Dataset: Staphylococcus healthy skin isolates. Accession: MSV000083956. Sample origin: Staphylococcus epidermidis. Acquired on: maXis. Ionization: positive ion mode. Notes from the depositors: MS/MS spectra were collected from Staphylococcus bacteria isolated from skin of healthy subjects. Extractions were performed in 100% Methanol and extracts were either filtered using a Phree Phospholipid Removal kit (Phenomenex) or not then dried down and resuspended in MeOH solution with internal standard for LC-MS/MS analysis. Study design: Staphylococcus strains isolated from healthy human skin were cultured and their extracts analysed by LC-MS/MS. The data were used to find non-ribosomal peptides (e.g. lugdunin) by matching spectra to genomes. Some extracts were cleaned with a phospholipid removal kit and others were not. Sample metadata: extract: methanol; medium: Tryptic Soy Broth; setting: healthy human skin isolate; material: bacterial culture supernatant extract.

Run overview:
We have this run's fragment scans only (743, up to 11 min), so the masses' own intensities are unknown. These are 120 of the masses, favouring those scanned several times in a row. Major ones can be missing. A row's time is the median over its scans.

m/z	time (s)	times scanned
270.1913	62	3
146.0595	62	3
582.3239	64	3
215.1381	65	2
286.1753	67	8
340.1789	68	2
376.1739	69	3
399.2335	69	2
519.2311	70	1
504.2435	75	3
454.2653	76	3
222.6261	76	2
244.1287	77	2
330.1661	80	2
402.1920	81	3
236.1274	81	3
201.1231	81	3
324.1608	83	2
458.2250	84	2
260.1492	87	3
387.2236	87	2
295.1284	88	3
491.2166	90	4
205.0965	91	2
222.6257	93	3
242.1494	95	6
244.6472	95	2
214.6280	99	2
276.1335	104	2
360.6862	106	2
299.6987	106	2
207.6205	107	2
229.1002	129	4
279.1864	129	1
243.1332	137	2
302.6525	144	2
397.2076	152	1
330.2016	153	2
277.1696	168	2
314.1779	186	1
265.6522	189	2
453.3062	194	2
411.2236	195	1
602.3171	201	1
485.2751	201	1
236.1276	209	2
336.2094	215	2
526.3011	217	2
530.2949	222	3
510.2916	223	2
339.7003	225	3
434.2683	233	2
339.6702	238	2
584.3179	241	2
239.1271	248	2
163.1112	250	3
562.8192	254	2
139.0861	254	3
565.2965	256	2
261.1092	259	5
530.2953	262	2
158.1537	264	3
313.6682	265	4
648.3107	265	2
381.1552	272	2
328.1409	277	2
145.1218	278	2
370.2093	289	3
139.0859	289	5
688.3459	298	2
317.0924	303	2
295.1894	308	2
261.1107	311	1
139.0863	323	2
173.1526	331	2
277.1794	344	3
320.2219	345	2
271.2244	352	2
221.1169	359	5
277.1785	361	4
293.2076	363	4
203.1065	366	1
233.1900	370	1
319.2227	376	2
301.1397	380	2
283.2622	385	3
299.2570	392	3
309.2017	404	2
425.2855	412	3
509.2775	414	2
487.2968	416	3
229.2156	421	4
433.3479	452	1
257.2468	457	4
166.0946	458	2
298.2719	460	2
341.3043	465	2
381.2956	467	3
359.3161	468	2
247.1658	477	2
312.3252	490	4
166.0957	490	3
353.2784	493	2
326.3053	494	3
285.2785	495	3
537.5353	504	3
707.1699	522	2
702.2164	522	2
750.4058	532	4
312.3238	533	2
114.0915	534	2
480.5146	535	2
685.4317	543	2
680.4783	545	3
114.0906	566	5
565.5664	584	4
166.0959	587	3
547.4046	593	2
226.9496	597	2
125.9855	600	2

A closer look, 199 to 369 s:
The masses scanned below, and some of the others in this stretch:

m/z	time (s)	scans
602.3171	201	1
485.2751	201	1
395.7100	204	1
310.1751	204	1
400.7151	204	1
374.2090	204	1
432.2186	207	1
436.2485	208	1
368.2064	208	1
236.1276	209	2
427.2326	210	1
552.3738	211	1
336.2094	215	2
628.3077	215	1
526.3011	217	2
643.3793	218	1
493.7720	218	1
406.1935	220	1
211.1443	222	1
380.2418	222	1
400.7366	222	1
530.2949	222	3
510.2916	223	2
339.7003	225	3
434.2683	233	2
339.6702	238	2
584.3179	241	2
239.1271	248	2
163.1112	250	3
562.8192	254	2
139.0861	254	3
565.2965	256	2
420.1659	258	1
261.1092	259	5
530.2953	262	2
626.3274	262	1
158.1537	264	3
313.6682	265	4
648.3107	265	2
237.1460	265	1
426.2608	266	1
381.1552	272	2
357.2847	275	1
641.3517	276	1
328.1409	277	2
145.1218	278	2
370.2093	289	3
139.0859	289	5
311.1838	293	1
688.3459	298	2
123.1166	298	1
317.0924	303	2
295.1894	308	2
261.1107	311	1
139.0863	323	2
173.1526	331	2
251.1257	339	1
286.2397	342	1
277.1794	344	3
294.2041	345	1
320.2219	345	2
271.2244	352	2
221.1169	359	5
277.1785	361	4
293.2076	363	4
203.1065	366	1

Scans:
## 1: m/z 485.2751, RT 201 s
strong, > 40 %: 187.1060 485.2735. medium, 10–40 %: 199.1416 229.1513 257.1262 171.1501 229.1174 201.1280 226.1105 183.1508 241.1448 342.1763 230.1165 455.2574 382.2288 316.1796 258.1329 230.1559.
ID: Likely formula C26H36N4O5 ([M+H]+, ion C26H37N4O5+). A better scan would help confirm this. Confidence 0.80.
Peak formulas, by exact mass:
171.1501 = C9H19N2O+
183.1508 = C10H19N2O+
187.1060 = C8H15N2O3+
199.1416 = C10H19N2O2+
201.1280 = C14H17O+
229.1174 = C10H17N2O4+
230.1165 = C14H16NO2+
258.1329 = C12H20NO5+
382.2288 = C19H32N3O5+ (C7H5N lost)
485.2735 = C26H37N4O5+ precursor

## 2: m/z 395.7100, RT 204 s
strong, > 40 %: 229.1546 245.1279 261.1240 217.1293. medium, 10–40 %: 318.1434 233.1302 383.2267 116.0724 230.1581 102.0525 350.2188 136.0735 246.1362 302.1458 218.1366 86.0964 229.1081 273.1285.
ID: Fragments with one fitting formula: 86.0964 C5H12N+.

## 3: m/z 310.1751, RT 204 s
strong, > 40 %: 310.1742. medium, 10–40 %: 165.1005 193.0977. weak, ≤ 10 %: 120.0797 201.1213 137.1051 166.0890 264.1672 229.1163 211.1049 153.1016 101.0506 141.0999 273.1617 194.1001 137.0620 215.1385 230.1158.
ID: Likely formula C15H23N3O4 ([M+H]+, ion C15H24N3O4+). A better scan would help confirm this. Confidence 0.80.
Peak formulas, by exact mass:
120.0797 = C8H10N+ (C7H14N2O4 lost)
153.1016 = C8H13N2O+ (C7H11NO3 lost)
165.1005 = C9H13N2O+ (C6H11NO3 lost)
193.0977 = C10H13N2O2+ (C5H11NO2 lost)
201.1213 = C9H17N2O3+ (C6H7NO lost)
211.1049 = C10H15N2O3+ (C5H9NO lost)
215.1385 = C10H19N2O3+ (C5H5NO lost)
229.1163 = C10H17N2O4+ (C5H7N lost)
264.1672 = C14H22N3O2+ (CH2O2 lost)
310.1742 = C15H24N3O4+ precursor

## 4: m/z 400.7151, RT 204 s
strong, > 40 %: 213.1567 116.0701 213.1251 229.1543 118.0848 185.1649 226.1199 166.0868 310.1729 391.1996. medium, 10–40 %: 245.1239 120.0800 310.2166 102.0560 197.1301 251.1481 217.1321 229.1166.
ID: Fragments with one fitting formula: 118.0848 C5H12NO2+, 116.0701 C5H10NO2+, 102.0560 C4H8NO2+.

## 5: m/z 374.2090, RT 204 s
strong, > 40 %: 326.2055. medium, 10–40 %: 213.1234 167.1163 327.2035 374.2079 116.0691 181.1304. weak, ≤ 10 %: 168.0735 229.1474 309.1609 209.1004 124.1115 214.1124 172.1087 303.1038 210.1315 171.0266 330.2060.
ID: Precursor loses CH4S to 326.2055. Fragments with one fitting formula: 116.0691 C5H10NO2+.

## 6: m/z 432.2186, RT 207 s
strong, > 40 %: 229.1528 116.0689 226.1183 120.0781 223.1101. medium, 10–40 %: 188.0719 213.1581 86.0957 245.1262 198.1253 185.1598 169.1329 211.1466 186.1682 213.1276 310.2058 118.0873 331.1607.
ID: Fragments with one fitting formula: 118.0873 C5H12NO2+, 116.0689 C5H10NO2+, 86.0957 C5H12N+.

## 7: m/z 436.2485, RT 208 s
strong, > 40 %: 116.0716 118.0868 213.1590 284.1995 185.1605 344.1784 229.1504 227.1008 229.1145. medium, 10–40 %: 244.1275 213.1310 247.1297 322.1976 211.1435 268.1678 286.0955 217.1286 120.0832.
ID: Fragments with one fitting formula: 118.0868 C5H12NO2+, 116.0716 C5H10NO2+.

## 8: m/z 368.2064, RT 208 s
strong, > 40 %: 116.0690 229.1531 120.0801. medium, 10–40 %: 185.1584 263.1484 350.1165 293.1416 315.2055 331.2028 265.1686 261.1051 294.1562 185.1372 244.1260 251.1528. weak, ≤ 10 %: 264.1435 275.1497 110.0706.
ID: Fragments with one fitting formula: 116.0690 C5H10NO2+.

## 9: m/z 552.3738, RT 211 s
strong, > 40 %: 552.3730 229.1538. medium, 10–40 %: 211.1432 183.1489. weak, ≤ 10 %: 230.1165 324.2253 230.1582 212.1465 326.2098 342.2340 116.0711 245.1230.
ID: Likely formula C28H49N5O6 ([M+H]+, ion C28H50N5O6+). Confidence 0.87.
Ranked candidates for C28H49N5O6 [M+H]+:
CC(C)CC(N)C(=O)N1CCCC1C(=O)NC(CC(C)C)C(=O)N1CCCC1C(=O)NC(CC(C)C)C(=O)O (0.11)
CCC(C)C(N)C(=O)N1CCCC1C(=O)NC(C(=O)N1CCCC1C(=O)NC(C(=O)O)C(C)CC)C(C)CC (in silico) (0.04)
something else (0.85)
Peak formulas, by exact mass:
116.0711 = C5H10NO2+
183.1489 = C10H19N2O+
211.1432 = C11H19N2O2+
229.1538 = C11H21N2O3+
230.1165 = C14H16NO2+
245.1230 = C9H17N4O4+
326.2098 = C16H28N3O4+
342.2340 = C12H32N5O6+
552.3730 = C28H50N5O6+ precursor

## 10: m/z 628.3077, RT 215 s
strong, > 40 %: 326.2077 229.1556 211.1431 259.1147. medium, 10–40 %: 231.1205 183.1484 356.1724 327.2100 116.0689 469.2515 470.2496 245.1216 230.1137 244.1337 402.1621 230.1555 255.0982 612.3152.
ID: Tentative composition C27H46N7O8S+. The call may need more than this one scan. Confidence 0.53.
Peak formulas, by exact mass:
183.1484 = C10H19N2O+
211.1431 = C11H19N2O2+

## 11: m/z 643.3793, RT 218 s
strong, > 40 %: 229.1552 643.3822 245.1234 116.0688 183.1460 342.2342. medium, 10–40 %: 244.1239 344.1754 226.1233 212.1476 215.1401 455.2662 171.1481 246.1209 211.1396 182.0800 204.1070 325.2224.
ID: Likely formula C33H50N6O7 ([M+H]+, ion C33H51N6O7+). A better scan would help confirm this. Confidence 0.86.
Ranked candidates for C33H50N6O7 [M+H]+:
CCC(C)C(NC(=O)C1CCCN1C(=O)C(Cc1ccccc1)NC(=O)C1CCCN1C(=O)CN)C(=O)NC(CC(C)C)C(=O)O (0.16)
CCC(C)C(NC(=O)C(NC(=O)C1CCCN1C(=O)C(Cc1ccccc1)NC(=O)C1CCCN1C(=O)CN)C(C)CC)C(=O)O (0.11)
something else (0.73)
Peak formulas, by exact mass:
171.1481 = C9H19N2O+
182.0800 = C9H12NO3+
204.1070 = C6H14N5O3+
211.1396 = C6H19N4O4+
215.1401 = C10H19N2O3+
226.1233 = C15H16NO+
229.1552 = C11H21N2O3+
244.1239 = C5H18N5O6+
245.1234 = C9H17N4O4+
344.1754 = C22H22N3O+
643.3822 = C33H51N6O7+ precursor

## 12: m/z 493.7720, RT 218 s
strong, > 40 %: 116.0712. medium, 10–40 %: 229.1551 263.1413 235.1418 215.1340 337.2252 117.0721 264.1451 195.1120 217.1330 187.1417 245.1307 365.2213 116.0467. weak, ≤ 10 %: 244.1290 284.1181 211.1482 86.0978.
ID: Fragments with one fitting formula: 116.0712 C5H10NO2+, 86.0978 C5H12N+.

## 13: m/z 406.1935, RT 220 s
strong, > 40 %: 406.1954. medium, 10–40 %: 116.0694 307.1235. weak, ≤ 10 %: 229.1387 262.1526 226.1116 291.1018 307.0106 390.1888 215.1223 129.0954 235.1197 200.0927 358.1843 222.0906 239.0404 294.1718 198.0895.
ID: Tentative composition C18H29N3NaO6+. This ion alone may not settle the call. Confidence 0.71.
Peak formulas, by exact mass:
116.0694 = C5H10NO2+
200.0927 = C9H14NO4+
229.1387 = C10H22NaO4+ (C8H7N3O2 lost)
294.1718 = C16H24NO4+ (C2H5N2NaO2 lost)
307.1235 = C13H20N2NaO5+ (C5H9NO lost)
406.1954 = C18H29N3NaO6+ precursor

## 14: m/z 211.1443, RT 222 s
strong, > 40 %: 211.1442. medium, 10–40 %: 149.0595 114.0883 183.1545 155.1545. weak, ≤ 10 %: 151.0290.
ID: Tentative composition C11H19N2O2+.

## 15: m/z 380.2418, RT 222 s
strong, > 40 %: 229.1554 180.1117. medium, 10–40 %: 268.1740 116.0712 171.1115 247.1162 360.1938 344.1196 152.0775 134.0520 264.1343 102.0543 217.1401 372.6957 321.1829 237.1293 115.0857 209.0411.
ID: Fragments with one fitting formula: 116.0712 C5H10NO2+, 115.0857 C5H11N2O+, 102.0543 C4H8NO2+.

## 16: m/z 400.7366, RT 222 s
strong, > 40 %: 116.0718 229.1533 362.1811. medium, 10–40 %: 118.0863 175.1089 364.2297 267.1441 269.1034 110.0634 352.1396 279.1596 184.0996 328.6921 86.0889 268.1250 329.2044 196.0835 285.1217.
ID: Fragments with one fitting formula: 118.0863 C5H12NO2+, 116.0718 C5H10NO2+.

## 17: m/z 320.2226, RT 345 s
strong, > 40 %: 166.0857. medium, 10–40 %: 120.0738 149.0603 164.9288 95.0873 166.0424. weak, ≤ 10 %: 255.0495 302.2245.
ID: Likely formula C19H29NO3 ([M+H]+, ion C19H30NO3+). Confidence 0.79.
Ranked candidates for C19H29NO3 [M+H]+:
Phe-C10:0, CCCCCCCCCC(=O)NC(Cc1ccccc1)C(=O)O (0.12)
Cc1ccc(C(C)C)c(OCC(=O)NC2CCC(CO)CC2)c1 (0.05)
2-(3,7-dimethyloctanoylamino)-3-phenylpropanoic acid, CC(C)CCCC(C)CC(=O)NC(Cc1ccccc1)C(=O)O (0.04)
something else (0.79)
Peak formulas, by exact mass:
95.0873 = C7H11+
149.0603 = C9H9O2+ (C10H21NO lost)
166.0857 = C9H12NO2+ (C10H18O lost)

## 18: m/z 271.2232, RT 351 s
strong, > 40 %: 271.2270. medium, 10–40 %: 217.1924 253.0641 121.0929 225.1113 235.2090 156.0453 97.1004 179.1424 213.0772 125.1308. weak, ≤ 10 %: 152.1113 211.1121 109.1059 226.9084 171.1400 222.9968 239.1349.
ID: Tentative composition C16H31O3+. A better scan would help confirm this.

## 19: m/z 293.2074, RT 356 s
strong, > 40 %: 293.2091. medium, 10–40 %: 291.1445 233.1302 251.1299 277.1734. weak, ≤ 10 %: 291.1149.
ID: Tentative composition C18H29O3+. A better scan would help confirm this.

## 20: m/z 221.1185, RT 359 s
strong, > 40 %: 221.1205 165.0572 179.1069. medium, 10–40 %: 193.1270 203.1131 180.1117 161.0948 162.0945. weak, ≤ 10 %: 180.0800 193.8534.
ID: Precursor loses C2H2O to 179.1069, C4H8 to 165.0572.

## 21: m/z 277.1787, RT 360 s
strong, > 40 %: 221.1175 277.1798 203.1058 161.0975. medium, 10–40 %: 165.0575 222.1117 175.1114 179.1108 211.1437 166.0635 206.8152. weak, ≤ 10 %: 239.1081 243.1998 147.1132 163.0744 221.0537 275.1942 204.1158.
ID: Ion formula C17H25O3+; adduct and structure open. A better scan would help confirm this. Confidence 0.96.
Peak formulas, by exact mass:
161.0975 = C11H13O+ (C6H12O2 lost)
163.0744 = C10H11O2+ (C7H14O lost)
175.1114 = C12H15O+ (C5H10O2 lost)
203.1058 = C13H15O2+ (C4H10O lost)
221.1175 = C13H17O3+ (C4H8 lost)
277.1798 = C17H25O3+ precursor

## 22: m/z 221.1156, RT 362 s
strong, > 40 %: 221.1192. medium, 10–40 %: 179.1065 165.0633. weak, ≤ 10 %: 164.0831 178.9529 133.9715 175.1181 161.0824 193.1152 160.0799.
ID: Tentative composition C13H17O3+. A better scan would help confirm this.

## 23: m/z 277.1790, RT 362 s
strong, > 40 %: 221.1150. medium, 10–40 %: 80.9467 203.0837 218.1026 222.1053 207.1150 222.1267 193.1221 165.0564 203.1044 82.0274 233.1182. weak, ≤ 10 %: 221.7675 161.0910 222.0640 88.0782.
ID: Tentative composition C17H25O3+. Confidence 0.79.
Peak formulas, by exact mass:
165.0564 = C9H9O3+ (C8H16 lost)
193.1221 = C12H17O2+ (C5H8O lost)
203.1044 = C13H15O2+ (C4H10O lost)
207.1150 = C16H15+
221.1150 = C13H17O3+ (C4H8 lost)
233.1182 = C14H17O3+ (C3H8 lost)

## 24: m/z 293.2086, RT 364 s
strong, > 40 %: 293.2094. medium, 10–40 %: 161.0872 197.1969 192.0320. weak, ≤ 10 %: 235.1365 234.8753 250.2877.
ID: Tentative composition C18H29O3+. A better scan would help confirm this.

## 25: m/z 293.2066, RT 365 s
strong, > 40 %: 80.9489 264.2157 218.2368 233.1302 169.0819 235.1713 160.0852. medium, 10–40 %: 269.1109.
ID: Tentative composition C18H29O3+. A better scan would help confirm this.

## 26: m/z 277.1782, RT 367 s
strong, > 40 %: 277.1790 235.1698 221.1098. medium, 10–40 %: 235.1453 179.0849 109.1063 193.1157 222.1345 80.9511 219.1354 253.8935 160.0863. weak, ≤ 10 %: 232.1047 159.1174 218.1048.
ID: Tentative composition C17H25O3+. A better scan would help confirm this.

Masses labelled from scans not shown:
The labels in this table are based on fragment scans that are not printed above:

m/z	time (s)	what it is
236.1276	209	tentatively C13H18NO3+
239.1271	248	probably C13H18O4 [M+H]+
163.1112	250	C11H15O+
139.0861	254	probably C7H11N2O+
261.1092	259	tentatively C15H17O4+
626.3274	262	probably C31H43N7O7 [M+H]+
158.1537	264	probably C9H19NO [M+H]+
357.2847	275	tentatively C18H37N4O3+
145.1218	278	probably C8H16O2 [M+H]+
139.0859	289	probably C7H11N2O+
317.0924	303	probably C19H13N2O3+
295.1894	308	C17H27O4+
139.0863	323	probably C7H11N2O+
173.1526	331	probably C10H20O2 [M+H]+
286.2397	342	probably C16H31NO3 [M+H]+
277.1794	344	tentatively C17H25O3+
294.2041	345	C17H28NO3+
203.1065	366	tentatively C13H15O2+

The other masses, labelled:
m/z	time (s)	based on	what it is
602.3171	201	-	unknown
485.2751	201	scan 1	probably C26H36N4O5 [M+H]+
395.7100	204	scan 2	unknown
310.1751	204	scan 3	probably C15H23N3O4 [M+H]+
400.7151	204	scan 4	unknown
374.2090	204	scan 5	unknown
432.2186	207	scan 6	unknown
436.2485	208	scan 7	unknown
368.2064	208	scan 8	unknown
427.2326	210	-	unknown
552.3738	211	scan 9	probably C28H49N5O6 [M+H]+
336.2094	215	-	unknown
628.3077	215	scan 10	tentatively C27H46N7O8S+
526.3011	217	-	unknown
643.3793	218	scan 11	probably C33H50N6O7 [M+H]+
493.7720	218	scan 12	unknown
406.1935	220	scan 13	tentatively C18H29N3NaO6+
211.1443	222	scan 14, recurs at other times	tentatively C11H19N2O2+ (perhaps background, or a peak's tail)
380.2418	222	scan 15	unknown
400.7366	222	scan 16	unknown
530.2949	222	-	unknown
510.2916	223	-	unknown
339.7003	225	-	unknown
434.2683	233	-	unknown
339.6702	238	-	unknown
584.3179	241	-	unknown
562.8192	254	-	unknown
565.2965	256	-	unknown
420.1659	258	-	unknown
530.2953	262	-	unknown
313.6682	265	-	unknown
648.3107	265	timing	probably [M+Na]+ of the molecule that gives 626.3274 (C31H43N7O7)
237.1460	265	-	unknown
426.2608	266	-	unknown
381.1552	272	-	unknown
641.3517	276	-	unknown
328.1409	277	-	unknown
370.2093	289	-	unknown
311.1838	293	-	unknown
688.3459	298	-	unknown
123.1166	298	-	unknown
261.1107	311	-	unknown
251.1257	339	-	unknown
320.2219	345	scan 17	probably C19H29NO3 [M+H]+
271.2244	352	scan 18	tentatively C16H31O3+
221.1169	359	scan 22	tentatively C13H17O3+
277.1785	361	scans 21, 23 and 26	probably C17H25O3+
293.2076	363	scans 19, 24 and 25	tentatively C18H29O3+

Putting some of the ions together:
- At 262 s, 2 masses probably come from one molecule, C31H43N7O7: 626.3274 [M+H]+ and 648.3107 [M+Na]+.